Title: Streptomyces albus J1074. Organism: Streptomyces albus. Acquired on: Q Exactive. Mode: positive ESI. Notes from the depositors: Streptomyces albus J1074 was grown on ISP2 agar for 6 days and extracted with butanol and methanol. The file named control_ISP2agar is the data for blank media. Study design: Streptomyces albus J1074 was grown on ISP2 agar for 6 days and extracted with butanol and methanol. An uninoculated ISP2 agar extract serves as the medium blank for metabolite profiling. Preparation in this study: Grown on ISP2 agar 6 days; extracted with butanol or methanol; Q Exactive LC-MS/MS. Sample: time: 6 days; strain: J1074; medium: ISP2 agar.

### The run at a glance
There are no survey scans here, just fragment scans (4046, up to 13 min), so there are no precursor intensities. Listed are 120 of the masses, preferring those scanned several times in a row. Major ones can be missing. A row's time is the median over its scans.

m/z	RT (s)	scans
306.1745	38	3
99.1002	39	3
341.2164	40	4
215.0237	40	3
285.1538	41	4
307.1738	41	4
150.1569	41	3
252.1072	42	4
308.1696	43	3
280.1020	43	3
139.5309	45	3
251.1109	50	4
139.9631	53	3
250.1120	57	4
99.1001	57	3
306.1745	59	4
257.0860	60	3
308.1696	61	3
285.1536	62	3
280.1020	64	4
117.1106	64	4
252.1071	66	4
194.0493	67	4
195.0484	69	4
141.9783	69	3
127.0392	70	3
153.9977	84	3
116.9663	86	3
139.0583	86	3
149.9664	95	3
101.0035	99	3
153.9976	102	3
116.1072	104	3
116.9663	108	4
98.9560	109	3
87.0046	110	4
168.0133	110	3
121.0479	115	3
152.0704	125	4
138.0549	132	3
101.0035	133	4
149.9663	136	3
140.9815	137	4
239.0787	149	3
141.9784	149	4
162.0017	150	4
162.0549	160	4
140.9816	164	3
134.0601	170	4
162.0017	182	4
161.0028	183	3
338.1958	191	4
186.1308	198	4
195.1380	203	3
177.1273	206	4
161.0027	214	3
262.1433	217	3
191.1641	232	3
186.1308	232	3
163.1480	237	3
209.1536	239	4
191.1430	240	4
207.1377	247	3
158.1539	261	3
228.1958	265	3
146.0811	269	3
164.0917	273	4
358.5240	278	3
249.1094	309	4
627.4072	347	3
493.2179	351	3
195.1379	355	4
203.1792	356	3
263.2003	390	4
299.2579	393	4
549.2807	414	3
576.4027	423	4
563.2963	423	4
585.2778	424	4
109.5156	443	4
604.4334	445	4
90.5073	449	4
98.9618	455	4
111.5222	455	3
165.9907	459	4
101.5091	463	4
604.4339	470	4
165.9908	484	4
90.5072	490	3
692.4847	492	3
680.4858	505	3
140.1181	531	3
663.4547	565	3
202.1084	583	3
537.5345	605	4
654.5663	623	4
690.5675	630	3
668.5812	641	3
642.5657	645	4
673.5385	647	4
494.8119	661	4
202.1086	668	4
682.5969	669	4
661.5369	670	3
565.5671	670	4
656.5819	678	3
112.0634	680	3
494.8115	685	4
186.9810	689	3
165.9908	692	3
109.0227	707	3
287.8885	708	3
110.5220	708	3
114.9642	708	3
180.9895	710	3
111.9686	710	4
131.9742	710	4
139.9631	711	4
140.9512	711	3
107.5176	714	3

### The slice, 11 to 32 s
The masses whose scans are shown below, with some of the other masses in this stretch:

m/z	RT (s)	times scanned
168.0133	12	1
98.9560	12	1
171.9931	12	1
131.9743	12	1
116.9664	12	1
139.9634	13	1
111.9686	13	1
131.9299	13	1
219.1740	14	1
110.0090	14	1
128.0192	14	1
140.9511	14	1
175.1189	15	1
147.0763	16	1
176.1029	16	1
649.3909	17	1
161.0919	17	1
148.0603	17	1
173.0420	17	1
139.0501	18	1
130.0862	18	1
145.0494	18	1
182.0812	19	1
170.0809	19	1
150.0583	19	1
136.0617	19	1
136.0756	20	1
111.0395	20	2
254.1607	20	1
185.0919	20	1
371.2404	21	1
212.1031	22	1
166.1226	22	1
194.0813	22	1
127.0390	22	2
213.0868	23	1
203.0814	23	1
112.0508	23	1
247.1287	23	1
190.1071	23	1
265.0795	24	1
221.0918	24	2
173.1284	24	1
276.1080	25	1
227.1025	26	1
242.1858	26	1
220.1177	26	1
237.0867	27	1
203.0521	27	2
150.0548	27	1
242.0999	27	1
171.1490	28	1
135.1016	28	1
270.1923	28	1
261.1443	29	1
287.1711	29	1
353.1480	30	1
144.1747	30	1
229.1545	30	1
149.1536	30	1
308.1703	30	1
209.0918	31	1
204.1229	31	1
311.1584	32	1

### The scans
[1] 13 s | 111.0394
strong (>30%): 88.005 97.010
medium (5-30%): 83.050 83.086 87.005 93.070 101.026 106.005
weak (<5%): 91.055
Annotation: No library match. No confident formula.

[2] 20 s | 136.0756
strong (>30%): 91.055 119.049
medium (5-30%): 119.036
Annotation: Ion formula C8H10NO+; adduct and structure open. May be an in-source fragment. Confidence 0.98.
Fragment ions: 91.055 C7H7+ (loss of CH3NO); 119.049 C8H7O+ (loss of NH3)

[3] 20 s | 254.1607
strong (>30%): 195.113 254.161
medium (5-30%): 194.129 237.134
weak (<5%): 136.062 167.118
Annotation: Ion formula C11H20N5O2+; adduct and structure open. Confidence 1.00.
Fragment ions: 194.129 C10H16N3O+ (loss of CH4N2O); 195.113 C10H15N2O2+ (loss of CH5N3); 237.134 C11H17N4O2+ (loss of NH3); 254.161 C11H20N5O2+ precursor

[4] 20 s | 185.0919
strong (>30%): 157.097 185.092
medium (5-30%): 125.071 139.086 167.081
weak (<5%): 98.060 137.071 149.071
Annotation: Ion formula C8H13N2O3+; adduct and structure open. Confidence 0.99.
Fragment ions: 98.060 C5H8NO+ (loss of C3H5NO2); 125.071 C6H9N2O+ (loss of C2H4O2); 137.071 C7H9N2O+ (loss of CH4O2); 139.086 C7H11N2O+ (loss of CH2O2); 149.071 C8H9N2O+ (loss of 2 H2O); 157.097 C7H13N2O2+ (loss of CO); 167.081 C8H11N2O2+ (loss of H2O); 185.092 C8H13N2O3+ precursor

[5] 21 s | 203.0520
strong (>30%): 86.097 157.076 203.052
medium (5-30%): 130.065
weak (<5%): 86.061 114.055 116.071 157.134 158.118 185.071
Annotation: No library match. No confident formula. Low-mass fragments fit 157.076 C10H9N2+, 130.065 C9H8N+.

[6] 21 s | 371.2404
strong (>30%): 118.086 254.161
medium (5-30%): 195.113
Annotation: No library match. No confident formula. Low-mass fragments fit 118.086 C5H12NO2+.

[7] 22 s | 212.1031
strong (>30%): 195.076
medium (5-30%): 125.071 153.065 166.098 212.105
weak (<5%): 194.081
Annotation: Likely formula C9H13N3O3 ([M+H]+, ion C9H14N3O3+). Confidence 0.93.
Fragment ions: 125.071 C6H9N2O+ (loss of C3H5NO2); 166.098 C8H12N3O+ (loss of CH2O2); 195.076 C9H11N2O3+ (loss of NH3); 212.105 C9H14N3O3+ precursor
Chance of each structure for C9H13N3O3 [M+H]+: NC(=O)CC1NC(=O)C2CCCN2C1=O (in silico): 0.21; something else: 0.79

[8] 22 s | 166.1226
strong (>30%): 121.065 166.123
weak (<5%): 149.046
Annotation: Ion formula C10H16NO+; adduct and structure open. Confidence 1.00.
Fragment ions: 121.065 C8H9O+ (loss of C2H7N); 166.123 C10H16NO+ precursor

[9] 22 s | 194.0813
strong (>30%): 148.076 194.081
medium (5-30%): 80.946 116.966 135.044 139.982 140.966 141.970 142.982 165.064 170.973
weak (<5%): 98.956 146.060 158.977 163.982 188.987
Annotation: Tentative composition C10H12NO3+. Confidence 0.89.
Fragment ions: 135.044 C8H7O2+ (loss of C2H5NO); 148.076 C9H10NO+ (loss of CH2O2); 194.081 C10H12NO3+ precursor

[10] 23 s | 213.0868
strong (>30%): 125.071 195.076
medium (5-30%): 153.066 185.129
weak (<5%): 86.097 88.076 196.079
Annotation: Tentatively O=C(O)CC1NC(=O)C2CCCN2C1=O or a related isomer (C9H12N2O4, [M+H]+). Confidence 0.56.
Fragment ions: 125.071 C6H9N2O+ (loss of C3H4O3); 153.066 C7H9N2O2+ (loss of C2H4O2); 195.076 C9H11N2O3+ (loss of H2O)

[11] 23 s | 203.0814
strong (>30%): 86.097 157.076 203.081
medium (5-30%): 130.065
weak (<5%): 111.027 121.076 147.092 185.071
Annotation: Ion formula C11H11N2O2+; adduct and structure open. Confidence 1.00.
Fragment ions: 121.076 C7H9N2+ (loss of C4H2O2); 130.065 C9H8N+ (loss of C2H3NO2); 147.092 C9H11N2+ (loss of C2O2); 157.076 C10H9N2+ (loss of CH2O2); 185.071 C11H9N2O+ (loss of H2O); 203.081 C11H11N2O2+ precursor
Chance of each structure for C11H10N2O2 [M+H]+: Imino-tryptophan, N=C(Cc1c[nH]c2ccccc12)C(=O)O: 0.06; 1,2,3,6-tetrahydropyrrolo[3,2-e]indole-2-carboxylic acid, O=C(O)C1Cc2c(ccc3[nH]ccc23)N1: 0.04; something else: 0.90

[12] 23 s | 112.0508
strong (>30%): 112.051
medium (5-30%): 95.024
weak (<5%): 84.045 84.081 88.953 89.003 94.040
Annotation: Likely formula C4H5N3O ([M+H]+, ion C4H6N3O+). Confidence 0.96.
Fragment ions: 94.040 C4H4N3+ (loss of H2O); 95.024 C4H3N2O+ (loss of NH3); 112.051 C4H6N3O+ precursor
Chance of each structure for C4H5N3O [M+H]+: Cytosine, N=c1ccnc(O)[nH]1: 0.48; something else: 0.52

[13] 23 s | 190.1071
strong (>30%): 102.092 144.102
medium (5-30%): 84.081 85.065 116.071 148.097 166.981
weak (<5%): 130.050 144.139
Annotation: Ion formula C8H16NO4+; adduct and structure open. Confidence 1.00.
Fragment ions: 84.081 C5H10N+; 85.065 C5H9O+; 102.092 C5H12NO+ (loss of C3H4O3); 116.071 C5H10NO2+ (loss of C3H6O2); 144.102 C7H14NO2+ (loss of CH2O2); 148.097 C6H14NO3+ (loss of C2H2O)

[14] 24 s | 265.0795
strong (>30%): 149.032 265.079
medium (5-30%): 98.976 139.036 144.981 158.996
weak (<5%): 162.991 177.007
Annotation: Likely Thymidine, Cc1cn(C2CC(O)C(CO)O2)c(=O)[nH]c1=O (C10H14N2O5, [M+Na]+). Confidence 0.72. Likely class: Pyrimidine nucleosides.
Fragment ions: 139.036 C5H8NaO3+; 149.032 C5H6N2NaO2+; 265.079 C10H14N2NaO5+ precursor
Chance of each structure for C10H14N2O5 [M+Na]+: Thymidine, Cc1cn(C2CC(O)C(CO)O2)c(=O)[nH]c1=O: 0.72; something else: 0.28

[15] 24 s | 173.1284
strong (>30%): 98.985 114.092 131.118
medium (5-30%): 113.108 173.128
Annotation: Likely N-(4-acetamidobutyl)acetamide, CC(=O)NCCCCNC(C)=O (C8H16N2O2, [M+H]+). Confidence 0.76.
Fragment ions: 113.108 C6H13N2+ (loss of C2H4O2); 114.092 C6H12NO+ (*CCCCNC(C)=O); 131.118 C6H15N2O+ (loss of C2H2O); 173.128 C8H17N2O2+ precursor
Chance of each structure for C8H16N2O2 [M+H]+: N-(4-acetamidobutyl)acetamide, CC(=O)NCCCCNC(C)=O: 0.76; something else: 0.24

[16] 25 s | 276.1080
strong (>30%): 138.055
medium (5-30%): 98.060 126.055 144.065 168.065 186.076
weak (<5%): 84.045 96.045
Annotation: Ion formula C11H18NO7+; adduct and structure open. Confidence 1.00.
Fragment ions: 98.060 C5H8NO+; 126.055 C6H8NO2+; 138.055 C7H8NO2+; 144.065 C6H10NO3+; 168.065 C8H10NO3+; 186.076 C8H12NO4+ (loss of C3H6O3)

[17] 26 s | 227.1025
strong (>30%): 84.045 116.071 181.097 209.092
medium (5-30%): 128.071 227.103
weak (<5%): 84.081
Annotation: Ion formula C10H15N2O4+; adduct and structure open. May be an in-source fragment. Confidence 1.00.
Fragment ions: 84.045 C4H6NO+; 116.071 C5H10NO2+; 128.071 C6H10NO2+ (loss of C4H5NO2); 181.097 C9H13N2O2+ (loss of CH2O2); 209.092 C10H13N2O3+ (loss of H2O); 227.103 C10H15N2O4+ precursor

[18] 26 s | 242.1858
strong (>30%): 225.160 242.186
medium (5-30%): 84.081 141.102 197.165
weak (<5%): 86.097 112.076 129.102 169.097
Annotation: Likely formula C12H23N3O2 ([M+H]+, ion C12H24N3O2+). Confidence 0.74.
Fragment ions: 84.081 C5H10N+; 86.097 C5H12N+; 129.102 C6H13N2O+; 141.102 C7H13N2O+; 197.165 C11H21N2O+ (loss of CH3NO); 225.160 C12H21N2O2+ (loss of NH3); 242.186 C12H24N3O2+ precursor
Chance of each structure for C12H23N3O2 [M+H]+: 3-(4-aminobutyl)-6-(2-methylpropyl)piperazine-2,5-dione, CC(C)CC1NC(=O)C(CCCCN)NC1=O: 0.40; 3-(4-aminobutyl)-6-[(2S)-butan-2-yl]piperazine-2,5-dione, CCC(C)C1NC(=O)C(CCCCN)NC1=O (in silico): 0.10; something else: 0.50

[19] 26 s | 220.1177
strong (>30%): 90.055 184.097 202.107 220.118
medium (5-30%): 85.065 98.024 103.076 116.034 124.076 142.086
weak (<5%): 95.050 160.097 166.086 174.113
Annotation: Putatively pantothenic acid (C9H17NO5, [M+H]+): CC(C)(CO)C(O)C(=O)NCCC(=O)O.
Fragment ions: 85.065 C5H9O+; 90.055 C3H8NO2+; 95.050 C6H7O+; 98.024 C4H4NO2+; 103.076 C5H11O2+ (*C(O)C(C)(C)CO); 116.034 C4H6NO3+ (*C(=O)NCCC(=O)O); 124.076 C7H10NO+; 142.086 C7H12NO2+ (loss of C2H6O3); 160.097 C7H14NO3+ (*CNC(=O)C(O)C(C)(C)CO); 166.086 C9H12NO2+ (loss of 3 H2O); 174.113 C8H16NO3+ (loss of CH2O2); 184.097 C9H14NO3+ (loss of 2 H2O); 202.107 C9H16NO4+ (loss of H2O); 220.118 C9H18NO5+ precursor

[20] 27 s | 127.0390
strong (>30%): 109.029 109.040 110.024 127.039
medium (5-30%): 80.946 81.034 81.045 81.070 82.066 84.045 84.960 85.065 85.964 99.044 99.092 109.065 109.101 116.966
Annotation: Tentative composition C6H7O3+.

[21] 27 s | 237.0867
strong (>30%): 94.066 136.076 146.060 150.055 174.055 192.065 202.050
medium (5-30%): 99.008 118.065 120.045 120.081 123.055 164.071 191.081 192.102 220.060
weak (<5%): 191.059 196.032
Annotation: Putatively Formylkynurenine (C11H12N2O4, [M+H]+): C(N)(CC(=O)c1ccccc1NC=O)C(=O)O A positional isomer or stereoisomer could give the same spectrum.
Fragment ions: 94.066 C6H8N+; 99.008 C4H3O3+; 118.065 C8H8N+; 120.045 C7H6NO+ (*c1ccccc1NC=O); 136.076 C8H10NO+; 146.060 C9H8NO+ (loss of C2H5NO3); 150.055 C8H8NO2+ (*C(=O)c1ccccc1NC=O); 164.071 C9H10NO2+ (*CC(=O)c1ccccc1NC=O); 174.055 C10H8NO2+ (loss of CH5NO2); 191.081 C10H11N2O2+ (loss of CH2O2); 192.065 C10H10NO3+ (loss of CH3NO); 202.050 C11H8NO3+ (loss of H2O + NH3); 220.060 C11H10NO4+ (loss of NH3)

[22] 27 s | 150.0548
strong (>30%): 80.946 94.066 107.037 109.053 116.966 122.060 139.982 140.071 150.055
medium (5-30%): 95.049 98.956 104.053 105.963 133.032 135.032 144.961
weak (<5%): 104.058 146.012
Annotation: Tentative composition C8H8NO2+. May be an in-source fragment.

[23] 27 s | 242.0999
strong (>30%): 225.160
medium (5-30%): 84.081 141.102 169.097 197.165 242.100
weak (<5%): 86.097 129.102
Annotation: Comes out with scan 19, and the two masses fit one molecule, C9H17NO5, as [M+H]+ there and [M+Na]+ here. So this ion is probably C9H17NNaO5+.

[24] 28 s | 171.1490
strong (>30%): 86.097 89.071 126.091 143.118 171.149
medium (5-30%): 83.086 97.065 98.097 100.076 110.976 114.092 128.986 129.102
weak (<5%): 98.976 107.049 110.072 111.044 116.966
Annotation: Likely formula C9H18N2O ([M+H]+, ion C9H19N2O+). Confidence 0.95.
Fragment ions: 83.086 C6H11+ (loss of C3H8N2O); 86.097 C5H12N+ (loss of C4H7NO); 89.071 C3H9N2O+ (loss of C6H10); 97.065 C6H9O+ (loss of C3H10N2); 98.097 C6H12N+ (loss of C3H7NO); 100.076 C5H10NO+ (loss of C4H9N); 114.092 C6H12NO+ (loss of C3H7N); 126.091 C7H12NO+ (loss of C2H7N); 129.102 C6H13N2O+ (loss of C3H6); 143.118 C7H15N2O+ (loss of C2H4); 171.149 C9H19N2O+ precursor

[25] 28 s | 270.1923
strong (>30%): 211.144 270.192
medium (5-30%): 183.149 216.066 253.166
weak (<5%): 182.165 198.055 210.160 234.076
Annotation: Tentatively cyclo(L-Leu-Arg), CC(C)CC1NC(=O)C(CCCNC(=N)N)NC1=O or a related isomer (C12H23N5O2, [M+H]+). Confidence 0.51.
Fragment ions: 183.149 C10H19N2O+ (loss of C2H5N3O); 211.144 C11H19N2O2+ (loss of CH5N3); 253.166 C12H21N4O2+ (loss of NH3); 270.192 C12H24N5O2+ precursor
Chance of each structure for C12H23N5O2 [M+H]+: cyclo(L-Leu-Arg), CC(C)CC1NC(=O)C(CCCNC(=N)N)NC1=O: 0.36; CCC(C)C1NC(=O)C(CCCNC(=N)N)NC1=O (in silico): 0.08; something else: 0.56

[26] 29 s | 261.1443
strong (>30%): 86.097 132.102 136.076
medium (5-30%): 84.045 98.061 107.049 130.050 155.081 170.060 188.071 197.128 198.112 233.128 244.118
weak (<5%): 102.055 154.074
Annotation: Tentatively gamma-Glutamylleucine, CC(C)CC(NC(=O)CCC(N)C(=O)O)C(=O)O or a related isomer (C11H20N2O5, [M+H]+). Confidence 0.54.
Fragment ions: 84.045 C4H6NO+; 86.097 C5H12N+; 98.061 C5H8NO+; 102.055 C4H8NO2+; 107.049 C7H7O+; 130.050 C5H8NO3+; 132.102 C6H14NO2+; 136.076 C8H10NO+; 155.081 C7H11N2O2+; 197.128 C10H17N2O2+ (loss of CH2O2 + H2O); 198.112 C10H16NO3+ (loss of CH5NO2); 244.118 C11H18NO5+ (loss of NH3)

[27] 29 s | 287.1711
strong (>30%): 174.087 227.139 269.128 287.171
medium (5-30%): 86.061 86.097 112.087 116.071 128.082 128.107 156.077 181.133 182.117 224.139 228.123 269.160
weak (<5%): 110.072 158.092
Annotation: Likely formula C12H22N4O4 ([M+H]+, ion C12H23N4O4+). Confidence 0.96.
Fragment ions: 86.061 C4H8NO+; 86.097 C5H12N+; 110.072 C5H8N3+; 112.087 C5H10N3+; 116.071 C5H10NO2+; 128.082 C5H10N3O+; 128.107 C7H14NO+; 156.077 C6H10N3O2+; 174.087 C6H12N3O3+; 181.133 C10H17N2O+; 182.117 C10H16NO2+; 224.139 C11H18N3O2+ (loss of CH5NO2); 227.139 C11H19N2O3+ (loss of CH4N2O); 228.123 C11H18NO4+ (loss of CH5N3); 287.171 C12H23N4O4+ precursor

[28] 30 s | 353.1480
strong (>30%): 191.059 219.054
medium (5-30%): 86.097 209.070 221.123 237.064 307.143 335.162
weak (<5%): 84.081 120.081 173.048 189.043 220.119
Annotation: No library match. No confident formula. Neutral losses: CH2O2 to 307.143. Low-mass fragments fit 86.097 C5H12N+.

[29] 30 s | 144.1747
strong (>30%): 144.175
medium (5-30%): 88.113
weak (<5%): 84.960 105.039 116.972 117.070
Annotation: Likely formula C9H21N ([M+H]+, ion C9H22N+). Confidence 0.91.
Fragment ions: 88.113 C5H14N+ (loss of C4H8); 144.175 C9H22N+ precursor

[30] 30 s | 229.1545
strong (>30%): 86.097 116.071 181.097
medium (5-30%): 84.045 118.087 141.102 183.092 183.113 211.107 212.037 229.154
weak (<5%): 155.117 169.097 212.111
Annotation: Likely formula C11H20N2O3 ([M+H]+, ion C11H21N2O3+). Confidence 0.97. Likely class: Carboxylic acids and derivatives.
Fragment ions: 84.045 C4H6NO+; 86.097 C5H12N+; 116.071 C5H10NO2+; 118.087 C5H12NO2+; 141.102 C7H13N2O+ (loss of C4H8O2); 155.117 C8H15N2O+ (loss of C3H6O2); 169.097 C8H13N2O2+ (loss of C3H8O); 181.097 C9H13N2O2+; 183.113 C9H15N2O2+ (loss of C2H6O); 229.154 C11H21N2O3+ precursor
Chance of each structure for C11H20N2O3 [M+H]+: H-Ile-Pro-OH, CCC(C)C(N)C(=O)N1CCCC1C(=O)O: 0.23; Leucylproline, CC(C)CC(N)C(=O)N1CCCC1C(=O)O: 0.06; something else: 0.71

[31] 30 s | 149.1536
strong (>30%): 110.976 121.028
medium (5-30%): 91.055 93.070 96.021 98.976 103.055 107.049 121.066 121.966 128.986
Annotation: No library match. No confident formula.

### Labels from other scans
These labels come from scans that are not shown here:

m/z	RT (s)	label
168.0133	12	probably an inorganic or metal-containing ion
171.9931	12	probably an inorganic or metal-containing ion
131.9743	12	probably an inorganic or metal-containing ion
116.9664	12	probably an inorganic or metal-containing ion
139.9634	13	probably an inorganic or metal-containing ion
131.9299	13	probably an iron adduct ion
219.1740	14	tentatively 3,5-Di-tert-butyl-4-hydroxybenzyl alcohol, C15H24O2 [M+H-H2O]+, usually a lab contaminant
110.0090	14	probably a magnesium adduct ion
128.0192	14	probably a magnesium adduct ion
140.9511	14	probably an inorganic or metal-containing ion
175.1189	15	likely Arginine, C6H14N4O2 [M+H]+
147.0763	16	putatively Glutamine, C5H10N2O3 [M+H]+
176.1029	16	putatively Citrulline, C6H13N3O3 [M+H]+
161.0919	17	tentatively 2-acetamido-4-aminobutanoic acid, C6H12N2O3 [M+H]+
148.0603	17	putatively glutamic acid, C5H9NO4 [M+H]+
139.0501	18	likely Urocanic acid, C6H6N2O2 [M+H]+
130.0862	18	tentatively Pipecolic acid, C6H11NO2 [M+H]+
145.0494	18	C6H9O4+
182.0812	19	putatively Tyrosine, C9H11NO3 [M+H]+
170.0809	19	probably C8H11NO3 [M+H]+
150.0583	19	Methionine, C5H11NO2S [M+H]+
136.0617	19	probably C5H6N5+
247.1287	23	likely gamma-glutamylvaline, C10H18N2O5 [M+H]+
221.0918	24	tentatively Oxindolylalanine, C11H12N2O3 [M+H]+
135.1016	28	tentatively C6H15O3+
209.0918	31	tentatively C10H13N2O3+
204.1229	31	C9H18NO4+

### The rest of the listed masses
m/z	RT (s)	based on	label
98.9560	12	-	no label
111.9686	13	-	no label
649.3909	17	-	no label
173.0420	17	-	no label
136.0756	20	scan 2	C8H10NO+
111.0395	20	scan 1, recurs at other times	no label (perhaps background, or a peak's tail)
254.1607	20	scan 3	C11H20N5O2+
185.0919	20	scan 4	C8H13N2O3+
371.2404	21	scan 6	no label
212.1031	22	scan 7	probably C9H13N3O3 [M+H]+
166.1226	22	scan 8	C10H16NO+
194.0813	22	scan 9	tentatively C10H12NO3+
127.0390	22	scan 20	tentatively C6H7O3+
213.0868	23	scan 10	tentatively O=C(O)CC1NC(=O)C2CCCN2C1=O or an isomer, C9H12N2O4 [M+H]+
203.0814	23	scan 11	C11H11N2O2+
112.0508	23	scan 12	probably C4H5N3O [M+H]+
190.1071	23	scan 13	C8H16NO4+
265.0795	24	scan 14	likely Thymidine, C10H14N2O5 [M+Na]+
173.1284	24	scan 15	likely N-(4-acetamidobutyl)acetamide, C8H16N2O2 [M+H]+
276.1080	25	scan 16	C11H18NO7+
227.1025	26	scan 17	C10H15N2O4+
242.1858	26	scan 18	probably C12H23N3O2 [M+H]+
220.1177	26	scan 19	putatively pantothenic acid, C9H17NO5 [M+H]+
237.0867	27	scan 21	putatively Formylkynurenine, C11H12N2O4 [M+H]+
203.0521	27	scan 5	no label
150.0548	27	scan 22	tentatively C8H8NO2+
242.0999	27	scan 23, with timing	probably [M+Na]+ of the molecule that gives 220.1177 (putatively pantothenic acid)
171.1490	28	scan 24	probably C9H18N2O [M+H]+
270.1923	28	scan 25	tentatively cyclo(L-Leu-Arg) or an isomer, C12H23N5O2 [M+H]+
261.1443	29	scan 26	tentatively gamma-Glutamylleucine or an isomer, C11H20N2O5 [M+H]+
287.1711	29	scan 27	probably C12H22N4O4 [M+H]+
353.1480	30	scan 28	no label
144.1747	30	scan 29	probably C9H21N [M+H]+
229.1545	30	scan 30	probably C11H20N2O3 [M+H]+
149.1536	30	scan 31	no label
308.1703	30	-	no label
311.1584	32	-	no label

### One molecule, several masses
- At 26 s, 2 masses probably come from one molecule, putatively pantothenic acid (C9H17NO5): 220.1177 [M+H]+ and 242.0999 [M+Na]+.